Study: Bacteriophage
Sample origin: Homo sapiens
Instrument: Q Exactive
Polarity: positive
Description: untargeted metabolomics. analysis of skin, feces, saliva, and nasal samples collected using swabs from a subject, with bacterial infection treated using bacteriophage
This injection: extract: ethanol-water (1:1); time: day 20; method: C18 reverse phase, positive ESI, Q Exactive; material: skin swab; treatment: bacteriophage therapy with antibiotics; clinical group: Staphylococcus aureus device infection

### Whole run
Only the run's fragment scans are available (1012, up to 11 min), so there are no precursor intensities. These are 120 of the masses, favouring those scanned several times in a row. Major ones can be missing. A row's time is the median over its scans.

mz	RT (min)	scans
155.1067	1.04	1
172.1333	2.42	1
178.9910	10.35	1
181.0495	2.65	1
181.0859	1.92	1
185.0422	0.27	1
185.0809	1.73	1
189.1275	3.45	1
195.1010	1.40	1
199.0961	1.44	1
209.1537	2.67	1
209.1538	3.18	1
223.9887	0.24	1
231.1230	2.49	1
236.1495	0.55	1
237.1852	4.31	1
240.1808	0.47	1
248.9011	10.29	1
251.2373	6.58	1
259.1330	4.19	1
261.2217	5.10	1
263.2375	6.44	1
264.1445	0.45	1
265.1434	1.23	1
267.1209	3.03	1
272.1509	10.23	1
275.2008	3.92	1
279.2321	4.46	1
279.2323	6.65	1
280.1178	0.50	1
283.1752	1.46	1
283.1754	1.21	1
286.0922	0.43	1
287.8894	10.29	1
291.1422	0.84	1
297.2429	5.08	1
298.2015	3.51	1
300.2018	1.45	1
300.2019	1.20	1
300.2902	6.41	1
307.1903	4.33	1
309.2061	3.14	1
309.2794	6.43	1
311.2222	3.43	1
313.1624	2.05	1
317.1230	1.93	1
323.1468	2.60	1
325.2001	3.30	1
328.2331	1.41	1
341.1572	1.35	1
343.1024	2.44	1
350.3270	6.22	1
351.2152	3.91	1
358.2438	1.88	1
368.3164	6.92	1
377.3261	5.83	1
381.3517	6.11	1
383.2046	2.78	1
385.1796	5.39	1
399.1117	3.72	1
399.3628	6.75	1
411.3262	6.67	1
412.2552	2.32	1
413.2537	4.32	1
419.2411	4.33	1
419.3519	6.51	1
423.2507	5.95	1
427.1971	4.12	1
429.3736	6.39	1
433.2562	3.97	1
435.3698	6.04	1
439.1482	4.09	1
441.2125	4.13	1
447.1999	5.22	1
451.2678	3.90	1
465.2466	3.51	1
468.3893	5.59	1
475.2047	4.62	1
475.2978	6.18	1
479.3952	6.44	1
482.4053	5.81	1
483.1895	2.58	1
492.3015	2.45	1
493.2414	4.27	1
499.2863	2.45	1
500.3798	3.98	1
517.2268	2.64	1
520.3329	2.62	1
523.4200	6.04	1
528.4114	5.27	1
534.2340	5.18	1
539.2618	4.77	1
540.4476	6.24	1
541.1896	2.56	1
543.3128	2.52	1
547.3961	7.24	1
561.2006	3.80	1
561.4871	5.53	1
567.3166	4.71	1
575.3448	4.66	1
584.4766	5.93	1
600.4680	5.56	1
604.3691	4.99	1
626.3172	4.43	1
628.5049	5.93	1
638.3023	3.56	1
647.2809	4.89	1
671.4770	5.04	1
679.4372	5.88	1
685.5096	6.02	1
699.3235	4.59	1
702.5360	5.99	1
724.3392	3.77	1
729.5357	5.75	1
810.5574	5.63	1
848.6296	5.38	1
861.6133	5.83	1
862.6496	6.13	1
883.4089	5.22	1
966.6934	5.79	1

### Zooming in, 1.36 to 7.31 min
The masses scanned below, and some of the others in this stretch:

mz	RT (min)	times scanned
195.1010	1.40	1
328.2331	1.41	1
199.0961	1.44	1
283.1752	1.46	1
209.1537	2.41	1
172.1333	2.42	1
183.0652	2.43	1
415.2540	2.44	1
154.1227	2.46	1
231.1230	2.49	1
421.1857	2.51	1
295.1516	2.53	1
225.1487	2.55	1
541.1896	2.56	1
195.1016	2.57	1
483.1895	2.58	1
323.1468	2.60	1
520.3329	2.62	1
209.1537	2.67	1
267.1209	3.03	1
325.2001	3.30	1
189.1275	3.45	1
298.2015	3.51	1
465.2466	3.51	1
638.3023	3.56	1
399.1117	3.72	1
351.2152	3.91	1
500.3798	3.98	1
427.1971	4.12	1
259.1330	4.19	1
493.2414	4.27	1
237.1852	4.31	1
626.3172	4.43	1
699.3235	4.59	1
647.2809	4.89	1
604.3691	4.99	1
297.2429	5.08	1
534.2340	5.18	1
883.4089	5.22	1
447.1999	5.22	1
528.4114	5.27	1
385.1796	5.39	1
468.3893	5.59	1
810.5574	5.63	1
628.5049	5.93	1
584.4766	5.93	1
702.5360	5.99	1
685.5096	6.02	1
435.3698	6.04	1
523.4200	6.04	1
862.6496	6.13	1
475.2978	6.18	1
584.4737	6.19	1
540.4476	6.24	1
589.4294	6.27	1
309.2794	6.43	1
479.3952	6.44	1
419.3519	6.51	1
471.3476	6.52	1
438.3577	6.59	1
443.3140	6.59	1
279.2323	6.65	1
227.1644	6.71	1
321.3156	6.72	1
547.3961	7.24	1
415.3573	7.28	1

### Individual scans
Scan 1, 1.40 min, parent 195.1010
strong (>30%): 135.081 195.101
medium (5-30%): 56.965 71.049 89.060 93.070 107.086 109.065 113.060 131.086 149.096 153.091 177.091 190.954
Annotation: Tentative composition C11H15O3+. This scan alone may not settle the call. (p = 0.76).
Annotated peaks: 195.101: C11H15O3+ precursor; 177.091: C11H13O2+ loss of H2O; 153.091: C9H13O2+ loss of C2H2O; 149.096: C10H13O+ loss of CH2O2; 135.081: C9H11O+ loss of C2H4O2; 131.086: C10H11+ loss of CH2O2 + H2O; 113.060: C6H9O2+ loss of C5H6O; 109.065: C7H9O+ loss of C4H6O2; 107.086: C8H11+ loss of C3H4O3; 93.070: C7H9+; 71.049: C4H7O+

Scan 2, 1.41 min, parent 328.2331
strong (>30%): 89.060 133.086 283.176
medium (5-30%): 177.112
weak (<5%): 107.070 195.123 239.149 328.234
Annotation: [M+NH4]+ of C14H30O7; best candidate, uncertain: CCOCCOCCOCCOCCOCCOCCO. (p = 0.63). Class: Organooxygen compounds.
Chance of each structure for C14H30O7 [M+NH4]+: CCOCCOCCOCCOCCOCCOCCO (63%); other (37%)
Annotated peaks: 328.234: C14H34NO7+ precursor; 283.176: C12H27O7+ loss of C2H7N; 239.149: C10H23O6+ loss of C4H11NO; 195.123: C8H19O5+; 177.112: C8H17O4+; 133.086: C6H13O3+; 89.060: C4H9O2+

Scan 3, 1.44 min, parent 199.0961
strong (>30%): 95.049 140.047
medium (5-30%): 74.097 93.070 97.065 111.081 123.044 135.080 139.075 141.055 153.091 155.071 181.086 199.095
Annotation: Tentative composition C10H15O4+. This scan alone may not settle the call. (p = 0.69).
Annotated peaks: 199.095: C10H15O4+ precursor; 181.086: C10H13O3+ loss of H2O; 155.071: C8H11O3+ loss of C2H4O; 153.091: C9H13O2+ loss of CH2O2; 141.055: C7H9O3+ loss of C3H6O; 140.047: C7H8O3+•; 139.075: C8H11O2+ loss of C2H4O2; 135.080: C9H11O+ loss of CH2O2 + H2O; 123.044: C7H7O2+ loss of C3H8O2; 111.081: C7H11O+ loss of C3H4O3; 97.065: C6H9O+; 95.049: C6H7O+; 93.070: C7H9+

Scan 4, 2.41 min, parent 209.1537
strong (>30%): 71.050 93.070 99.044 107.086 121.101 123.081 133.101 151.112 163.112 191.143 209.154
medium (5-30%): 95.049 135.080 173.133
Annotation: C13H21O2+; most likely C13H20O2 as [M+H]+. No structure assigned. (p = 0.78).
Chance of each structure for C13H20O2 [M+H]+: CC(=O)C=CC12OC1(C)CCCC2(C)C (15%); 3,5,5-trimethyl-4-(3-oxobutyl)cyclohex-2-en-1-one, CC(=O)CCC1C(C)=CC(=O)CC1(C)C (9%); other (76%)
Annotated peaks: 209.154: C13H21O2+ precursor; 191.143: C13H19O+ loss of H2O; 173.133: C13H17+ loss of 2 H2O; 163.112: C11H15O+ loss of C2H6O; 151.112: C10H15O+ loss of C3H6O; 135.080: C9H11O+ loss of C4H10O; 133.101: C10H13+ loss of C3H8O2; 123.081: C8H11O+ loss of C5H10O; 121.101: C9H13+ loss of C4H8O2; 107.086: C8H11+; 99.044: C5H7O2+; 95.049: C6H7O+; 93.070: C7H9+; 71.050: C4H7O+

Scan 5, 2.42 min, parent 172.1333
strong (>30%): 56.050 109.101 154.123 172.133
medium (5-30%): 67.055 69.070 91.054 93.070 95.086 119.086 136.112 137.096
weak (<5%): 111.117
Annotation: The ion is C9H18NO2+. (p = 1.00).
Annotated peaks: 172.133: C9H18NO2+ precursor; 154.123: C9H16NO+ loss of H2O; 137.096: C9H13O+ loss of H2O + NH3; 136.112: C9H14N+ loss of 2 H2O; 119.086: C9H11+ loss of 2 H2O + NH3; 111.117: C8H15+ loss of CH3NO2; 109.101: C8H13+ loss of CH5NO2; 95.086: C7H11+ loss of C2H7NO2; 93.070: C7H9+; 91.054: C7H7+; 69.070: C5H9+; 67.055: C5H7+; 56.050: C3H6N+

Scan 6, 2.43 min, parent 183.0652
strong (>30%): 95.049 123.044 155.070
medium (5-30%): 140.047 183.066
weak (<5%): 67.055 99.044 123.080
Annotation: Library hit: Syringaldehyde; C9H10O4; [M+H]+; COc1cc(C=O)cc(OC)c1O.
Annotated peaks: 183.066: C9H11O4+ precursor; 155.070: C8H11O3+ loss of CO; 140.047: C7H8O3+•; 123.044: C7H7O2+ loss of C2H4O2; 95.049: C6H7O+ loss of C3H4O3; 67.055: C5H7+

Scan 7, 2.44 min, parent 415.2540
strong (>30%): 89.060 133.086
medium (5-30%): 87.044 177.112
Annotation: The ion is C18H39O10+. (p = 1.00). Class: Organooxygen compounds.
Annotated peaks: 177.112: C8H17O4+; 133.086: C6H13O3+; 89.060: C4H9O2+; 87.044: C4H7O2+

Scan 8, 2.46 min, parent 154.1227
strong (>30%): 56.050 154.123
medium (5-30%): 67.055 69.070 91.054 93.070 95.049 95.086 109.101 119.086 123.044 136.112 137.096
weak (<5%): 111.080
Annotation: The ion is C9H16NO+. (p = 1.00).
Annotated peaks: 154.123: C9H16NO+ precursor; 137.096: C9H13O+ loss of NH3; 136.112: C9H14N+ loss of H2O; 119.086: C9H11+ loss of H2O + NH3; 111.080: C7H11O+ loss of C2H5N; 109.101: C8H13+ loss of CH3NO; 95.086: C7H11+ loss of C2H5NO; 95.049: C6H7O+ loss of C3H9N; 93.070: C7H9+ loss of C2H7NO; 91.054: C7H7+; 69.070: C5H9+ loss of C4H7NO; 67.055: C5H7+ loss of C4H9NO; 56.050: C3H6N+ loss of C6H10O

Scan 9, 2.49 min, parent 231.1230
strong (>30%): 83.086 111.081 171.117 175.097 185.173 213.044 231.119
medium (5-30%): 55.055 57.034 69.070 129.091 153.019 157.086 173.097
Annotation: The ion is C11H19O5+. (p = 0.99).
Chance of each structure for C11H18O5 [M+H]+: 8-(oxiran-2-ylmethoxy)-8-oxooctanoic acid, O=C(O)CCCCCCC(=O)OCC1CO1 (26%); other (74%)
Annotated peaks: 175.097: C8H15O4+ loss of C3H4O; 157.086: C8H13O3+ loss of C3H6O2; 129.091: C7H13O2+; 111.081: C7H11O+; 83.086: C6H11+; 69.070: C5H9+; 57.034: C3H5O+; 55.055: C4H7+

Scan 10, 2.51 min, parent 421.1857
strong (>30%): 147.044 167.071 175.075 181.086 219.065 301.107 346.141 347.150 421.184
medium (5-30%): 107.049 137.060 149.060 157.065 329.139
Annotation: C22H29O8+; most likely C22H28O8 as [M+H]+. No structure assigned. (p = 0.83).
Annotated peaks: 421.184: C22H29O8+ precursor; 347.150: C19H23O6+ loss of C3H6O2; 346.141: C19H22O6+•; 329.139: C19H21O5+ loss of C3H8O3; 301.107: C17H17O5+; 219.065: C12H11O4+; 181.086: C10H13O3+; 175.075: C11H11O2+; 167.071: C9H11O3+; 157.065: C11H9O+; 149.060: C9H9O2+; 147.044: C9H7O2+; 137.060: C8H9O2+; 107.049: C7H7O+

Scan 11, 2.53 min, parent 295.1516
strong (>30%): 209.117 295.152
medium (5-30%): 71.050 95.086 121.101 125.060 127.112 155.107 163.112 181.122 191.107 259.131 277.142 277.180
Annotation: The ion is C14H24NaO5+. This ion alone may not settle the call. (p = 0.96).
Annotated peaks: 295.152: C14H24NaO5+ precursor; 277.142: C14H22NaO4+ loss of H2O; 209.117: C12H17O3+; 191.107: C12H15O2+; 181.122: C11H17O2+; 163.112: C11H15O+; 155.107: C9H15O2+; 127.112: C8H15O+; 125.060: C7H9O2+; 121.101: C9H13+; 95.086: C7H11+; 71.050: C4H7O+

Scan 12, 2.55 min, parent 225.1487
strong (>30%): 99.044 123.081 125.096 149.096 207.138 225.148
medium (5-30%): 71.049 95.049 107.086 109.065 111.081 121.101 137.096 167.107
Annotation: C13H21O3+; most likely C13H20O3 as [M+H]+. No structure assigned. (p = 0.88).
Annotated peaks: 225.148: C13H21O3+ precursor; 207.138: C13H19O2+ loss of H2O; 167.107: C10H15O2+ loss of C3H6O; 149.096: C10H13O+ loss of C3H8O2; 137.096: C9H13O+ loss of C4H8O2; 125.096: C8H13O+; 123.081: C8H11O+; 121.101: C9H13+; 111.081: C7H11O+; 109.065: C7H9O+; 107.086: C8H11+; 99.044: C5H7O2+; 95.049: C6H7O+; 71.049: C4H7O+

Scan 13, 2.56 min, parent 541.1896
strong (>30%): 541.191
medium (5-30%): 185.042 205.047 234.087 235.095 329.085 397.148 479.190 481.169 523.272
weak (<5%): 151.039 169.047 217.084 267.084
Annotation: C23H34NaO13+; most likely C23H34O13 as [M+Na]+. No structure assigned. (p = 0.98). Class: Saccharolipids.
Chance of each structure for C23H34O13 [M+Na]+: COc1cc(CCCO)cc(OC)c1OC1OC(COC(=O)CC(C)(O)CC(=O)O)C(O)C(O)C1O (in silico) (7%); CCC(O)c1cc(OC)c(OC2OC(COC(=O)CC(C)(O)CC(=O)O)C(O)C(O)C2O)c(OC)c1 (in silico) (3%); other (90%)
Annotated peaks: 541.191: C23H34NaO13+ precursor; 481.169: C21H30NaO11+ loss of C2H4O2; 479.190: C22H32NaO10+ loss of CH2O3; 397.148: C17H26NaO9+; 329.085: C12H18NaO9+; 267.084: C11H16NaO6+; 235.095: C11H16NaO4+; 234.087: C11H15NaO4+•; 217.084: C11H14NaO3+; 205.047: C9H10NaO4+; 185.042: C6H10NaO5+; 169.047: C6H10NaO4+; 151.039: C8H7O3+

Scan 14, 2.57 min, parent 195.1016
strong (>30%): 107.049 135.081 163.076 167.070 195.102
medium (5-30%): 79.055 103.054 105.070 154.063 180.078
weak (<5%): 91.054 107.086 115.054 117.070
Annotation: The ion is C11H15O3+. (p = 1.00).
Chance of each structure for C11H14O3 [M+H]+: 2,6-Dimethoxy-4-(1-propenyl)phenol, CC=Cc1cc(OC)c(O)c(OC)c1 (16%); other (84%)
Annotated peaks: 195.102: C11H15O3+ precursor; 180.078: C10H12O3+•; 167.070: C9H11O3+ loss of C2H4; 163.076: C10H11O2+ loss of CH4O; 135.081: C9H11O+ loss of C2H4O2; 107.086: C8H11+ loss of C3H4O3; 107.049: C7H7O+ loss of C4H8O2; 105.070: C8H9+ loss of C3H6O3; 103.054: C8H7+ loss of C3H8O3; 79.055: C6H7+

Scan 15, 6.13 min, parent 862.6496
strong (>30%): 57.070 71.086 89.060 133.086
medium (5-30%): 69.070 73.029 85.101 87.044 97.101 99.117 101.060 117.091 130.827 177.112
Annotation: C43H92NO15+; most likely C43H88O15 as [M+NH4]+. No structure assigned. (p = 0.91). Class: Organooxygen compounds.
Annotated peaks: 177.112: C8H17O4+; 133.086: C6H13O3+; 117.091: C6H13O2+; 101.060: C5H9O2+; 99.117: C7H15+; 97.101: C7H13+; 89.060: C4H9O2+; 87.044: C4H7O2+; 85.101: C6H13+; 73.029: C3H5O2+; 71.086: C5H11+; 69.070: C5H9+; 57.070: C4H9+

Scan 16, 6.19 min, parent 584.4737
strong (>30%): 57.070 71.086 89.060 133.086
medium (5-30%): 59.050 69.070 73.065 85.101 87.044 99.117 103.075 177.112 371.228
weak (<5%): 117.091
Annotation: [M+NH4]+ of C30H62O9; a weak lead is CCCCCCCCCCCCCCOCCOCCOCCOCCOCCOCCOCCOCCO or something close to it. (p = 0.50). Class: Organooxygen compounds.
Annotated peaks: 371.228: C16H35O9+; 177.112: C8H17O4+; 133.086: C6H13O3+; 117.091: C6H13O2+; 103.075: C5H11O2+; 99.117: C7H15+; 89.060: C4H9O2+; 87.044: C4H7O2+; 85.101: C6H13+; 73.065: C4H9O+; 71.086: C5H11+; 69.070: C5H9+; 59.050: C3H7O+; 57.070: C4H9+

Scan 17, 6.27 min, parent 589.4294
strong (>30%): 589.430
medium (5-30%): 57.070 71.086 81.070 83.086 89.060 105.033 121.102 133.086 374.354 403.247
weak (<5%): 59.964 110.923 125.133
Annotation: Appears at about the same time as scan 16, and together they fit one molecule, C30H62O9, as [M+NH4]+ there and [M+Na]+ here. So this ion is probably C30H62NaO9+.
Annotated peaks: 589.430: C30H62NaO9+ precursor; 133.086: C6H13O3+; 125.133: C9H17+; 121.102: C9H13+; 105.033: C7H5O+; 89.060: C4H9O2+; 83.086: C6H11+; 81.070: C6H9+; 71.086: C5H11+; 57.070: C4H9+

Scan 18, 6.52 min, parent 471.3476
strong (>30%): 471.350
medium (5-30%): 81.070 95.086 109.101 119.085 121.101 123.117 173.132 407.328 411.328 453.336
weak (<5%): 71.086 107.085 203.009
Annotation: C30H47O4+; most likely C30H46O4 as [M+H]+. No structure assigned. (p = 0.91). Class: Prenol lipids.
Annotated peaks: 471.350: C30H47O4+ precursor; 453.336: C30H45O3+ loss of H2O; 173.132: C13H17+; 123.117: C9H15+; 121.101: C9H13+; 119.085: C9H11+; 109.101: C8H13+; 107.085: C8H11+; 95.086: C7H11+; 81.070: C6H9+; 71.086: C5H11+

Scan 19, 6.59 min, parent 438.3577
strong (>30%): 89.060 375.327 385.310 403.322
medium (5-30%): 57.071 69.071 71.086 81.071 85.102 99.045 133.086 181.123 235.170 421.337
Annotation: C26H48NO4+; most likely C26H44O4 as [M+NH4]+. No structure assigned. (p = 0.97).
Annotated peaks: 403.322: C26H43O3+ loss of H2O + NH3; 385.310: C26H41O2+ loss of 2 H2O + NH3; 375.327: C25H43O2+ loss of CH5NO2; 235.170: C15H23O2+; 181.123: C11H17O2+; 99.045: C5H7O2+; 85.102: C6H13+; 81.071: C6H9+; 71.086: C5H11+; 69.071: C5H9+; 57.071: C4H9+

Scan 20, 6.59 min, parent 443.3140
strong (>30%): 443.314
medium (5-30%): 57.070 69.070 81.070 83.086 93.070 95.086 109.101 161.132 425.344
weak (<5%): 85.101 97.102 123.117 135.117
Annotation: Appears at about the same time as scan 19, and together they fit one molecule, C26H44O4, as [M+NH4]+ there and [M+Na]+ here. That would make the ion C26H44NaO4+.
Annotated peaks: 443.314: C26H44NaO4+ precursor; 161.132: C12H17+; 135.117: C10H15+; 123.117: C9H15+; 109.101: C8H13+; 97.102: C7H13+; 95.086: C7H11+; 93.070: C7H9+; 85.101: C6H13+; 83.086: C6H11+; 81.070: C6H9+; 69.070: C5H9+; 57.070: C4H9+

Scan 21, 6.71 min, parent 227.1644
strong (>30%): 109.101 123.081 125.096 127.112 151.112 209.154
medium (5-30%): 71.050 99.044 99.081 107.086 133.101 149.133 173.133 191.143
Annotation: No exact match. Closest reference: 7-methylidene-10-oxo-4-propan-2-ylundec-5-enoic acid, C=C(C=CC(CCC(=O)O)C(C)C)CCC(C)=O ([M+H]+ 253.1798), shifted by -26.0157 (-C2H2). Formula C13H22O3, [M+H]+. The scaffold is a hypothesis.
Annotated peaks: 209.154: C13H21O2+ loss of H2O; 191.143: C13H19O+ loss of 2 H2O; 173.133: C13H17+ loss of 3 H2O; 151.112: C10H15O+ loss of C3H8O2; 149.133: C11H17+ loss of C2H6O3; 133.101: C10H13+; 127.112: C8H15O+; 123.081: C8H11O+; 109.101: C8H13+; 107.086: C8H11+; 99.044: C5H7O2+; 71.050: C4H7O+

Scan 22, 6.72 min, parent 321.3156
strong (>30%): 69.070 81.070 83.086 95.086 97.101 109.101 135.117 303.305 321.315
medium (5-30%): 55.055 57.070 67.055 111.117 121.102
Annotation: [M+H-H2O]+ of FA 22:1, C22H42O2. (p = 0.90).
Annotated peaks: 321.315: C22H41O+ precursor; 303.305: C22H39+ loss of H2O; 135.117: C10H15+; 121.102: C9H13+; 111.117: C8H15+; 109.101: C8H13+; 97.101: C7H13+; 95.086: C7H11+; 83.086: C6H11+; 81.070: C6H9+; 69.070: C5H9+; 67.055: C5H7+; 57.070: C4H9+; 55.055: C4H7+

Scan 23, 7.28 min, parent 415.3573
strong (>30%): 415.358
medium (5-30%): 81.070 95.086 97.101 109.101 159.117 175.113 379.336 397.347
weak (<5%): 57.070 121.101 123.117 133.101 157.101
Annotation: Level 3: related to the [M+H]+ ion of 7-Oxocholesterol, CC(C)CCCC(C)C1CCC2C3C(=O)C=C4CC(O)CCC4(C)C3CCC12C, with +CH2 (+14.0157 Da). Formula C28H46O2, [M+H]+. Reads as one more CH2 (methylated form or homolog). The scaffold is a hypothesis.
Annotated peaks: 415.358: C28H47O2+ precursor; 397.347: C28H45O+ loss of H2O; 379.336: C28H43+ loss of 2 H2O; 175.113: C12H15O+; 159.117: C12H15+; 157.101: C12H13+; 133.101: C10H13+; 123.117: C9H15+; 121.101: C9H13+; 109.101: C8H13+; 97.101: C7H13+; 95.086: C7H11+; 81.070: C6H9+; 57.070: C4H9+

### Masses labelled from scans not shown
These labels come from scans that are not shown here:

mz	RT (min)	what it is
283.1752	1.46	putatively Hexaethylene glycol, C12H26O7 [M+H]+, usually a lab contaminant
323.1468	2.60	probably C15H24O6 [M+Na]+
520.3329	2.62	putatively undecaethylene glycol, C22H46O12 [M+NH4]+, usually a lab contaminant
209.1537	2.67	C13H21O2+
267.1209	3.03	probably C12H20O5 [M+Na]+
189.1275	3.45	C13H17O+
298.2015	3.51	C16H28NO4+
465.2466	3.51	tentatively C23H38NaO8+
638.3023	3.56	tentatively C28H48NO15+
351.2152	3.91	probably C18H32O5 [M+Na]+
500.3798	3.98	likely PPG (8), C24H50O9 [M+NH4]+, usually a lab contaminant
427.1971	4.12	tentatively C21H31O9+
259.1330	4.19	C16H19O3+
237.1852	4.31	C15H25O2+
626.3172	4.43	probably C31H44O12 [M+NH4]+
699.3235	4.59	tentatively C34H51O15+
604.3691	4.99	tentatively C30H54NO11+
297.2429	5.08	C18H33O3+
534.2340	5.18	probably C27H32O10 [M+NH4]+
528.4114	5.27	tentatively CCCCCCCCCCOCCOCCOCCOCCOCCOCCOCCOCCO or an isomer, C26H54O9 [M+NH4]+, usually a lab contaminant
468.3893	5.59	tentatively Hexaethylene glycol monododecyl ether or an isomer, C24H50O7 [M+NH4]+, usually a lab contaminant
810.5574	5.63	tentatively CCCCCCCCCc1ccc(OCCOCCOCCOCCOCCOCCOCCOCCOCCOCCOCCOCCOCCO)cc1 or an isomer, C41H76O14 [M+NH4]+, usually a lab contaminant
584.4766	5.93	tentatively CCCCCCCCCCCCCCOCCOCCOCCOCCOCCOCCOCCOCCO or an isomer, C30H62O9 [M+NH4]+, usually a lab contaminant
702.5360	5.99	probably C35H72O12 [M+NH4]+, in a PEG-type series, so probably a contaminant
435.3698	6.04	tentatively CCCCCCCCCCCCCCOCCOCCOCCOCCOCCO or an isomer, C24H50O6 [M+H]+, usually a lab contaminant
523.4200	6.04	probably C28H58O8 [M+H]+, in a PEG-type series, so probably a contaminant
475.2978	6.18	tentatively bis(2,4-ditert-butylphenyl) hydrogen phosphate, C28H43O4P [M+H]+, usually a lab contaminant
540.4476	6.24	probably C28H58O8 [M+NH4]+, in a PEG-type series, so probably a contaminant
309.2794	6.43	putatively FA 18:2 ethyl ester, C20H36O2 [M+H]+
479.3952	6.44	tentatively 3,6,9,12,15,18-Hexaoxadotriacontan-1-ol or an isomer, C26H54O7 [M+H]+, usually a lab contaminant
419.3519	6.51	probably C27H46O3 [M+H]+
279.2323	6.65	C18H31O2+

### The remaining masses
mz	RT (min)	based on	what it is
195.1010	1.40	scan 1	tentatively C11H15O3+
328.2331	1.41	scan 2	tentatively CCOCCOCCOCCOCCOCCOCCO, C14H30O7 [M+NH4]+, usually a lab contaminant
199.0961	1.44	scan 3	tentatively C10H15O4+
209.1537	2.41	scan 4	probably C13H20O2 [M+H]+
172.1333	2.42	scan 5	C9H18NO2+
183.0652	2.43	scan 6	putatively Syringaldehyde, C9H10O4 [M+H]+
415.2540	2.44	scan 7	C18H39O10+
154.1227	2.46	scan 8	C9H16NO+
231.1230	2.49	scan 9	C11H19O5+
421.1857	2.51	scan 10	probably C22H28O8 [M+H]+
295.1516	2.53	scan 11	probably C14H24NaO5+
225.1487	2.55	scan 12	probably C13H20O3 [M+H]+
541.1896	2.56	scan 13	probably C23H34O13 [M+Na]+
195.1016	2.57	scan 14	C11H15O3+
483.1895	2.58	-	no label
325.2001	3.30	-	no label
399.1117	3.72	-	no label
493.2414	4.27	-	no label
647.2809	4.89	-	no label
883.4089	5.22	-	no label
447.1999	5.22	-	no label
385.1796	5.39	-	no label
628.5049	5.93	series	probably an ethoxylated polymer, in a series with steps of C2H4O
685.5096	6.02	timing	probably [M+H]+ of the molecule that gives 702.5360 (C35H72O12), in a PEG-type series, so probably a contaminant
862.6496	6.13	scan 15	probably C43H88O15 [M+NH4]+
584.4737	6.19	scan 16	tentatively CCCCCCCCCCCCCCOCCOCCOCCOCCOCCOCCOCCOCCO or an isomer, C30H62O9 [M+NH4]+, usually a lab contaminant
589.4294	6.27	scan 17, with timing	probably [M+Na]+ of the molecule that gives 584.4737 (tentatively CCCCCCCCCCCCCCOCCOCCOCCOCCOCCOCCOCCOCCO or an isomer), usually a lab contaminant
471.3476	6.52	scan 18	probably C30H46O4 [M+H]+
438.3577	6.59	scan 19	probably C26H44O4 [M+NH4]+
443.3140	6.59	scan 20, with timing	probably [M+Na]+ of the molecule that gives 438.3577 (C26H44O4)
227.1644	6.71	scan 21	probably C13H22O3 [M+H]+
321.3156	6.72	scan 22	FA 22:1, C22H42O2 [M+H-H2O]+
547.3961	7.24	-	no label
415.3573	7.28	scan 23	probably C28H46O2 [M+H]+

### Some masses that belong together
- At 5.99 min, 2 masses probably come from one molecule, C35H72O12, in a PEG-type series, so probably a contaminant: 702.5360 [M+NH4]+ and 685.5096 [M+H]+.
- At 6.19 min, 2 masses probably come from one molecule, tentatively CCCCCCCCCCCCCCOCCOCCOCCOCCOCCOCCOCCOCCO or an isomer (C30H62O9), usually a lab contaminant: 584.4737 [M+NH4]+ and 589.4294 [M+Na]+.
- At 6.59 min, 2 masses probably come from one molecule, C26H44O4: 438.3577 [M+NH4]+ and 443.3140 [M+Na]+.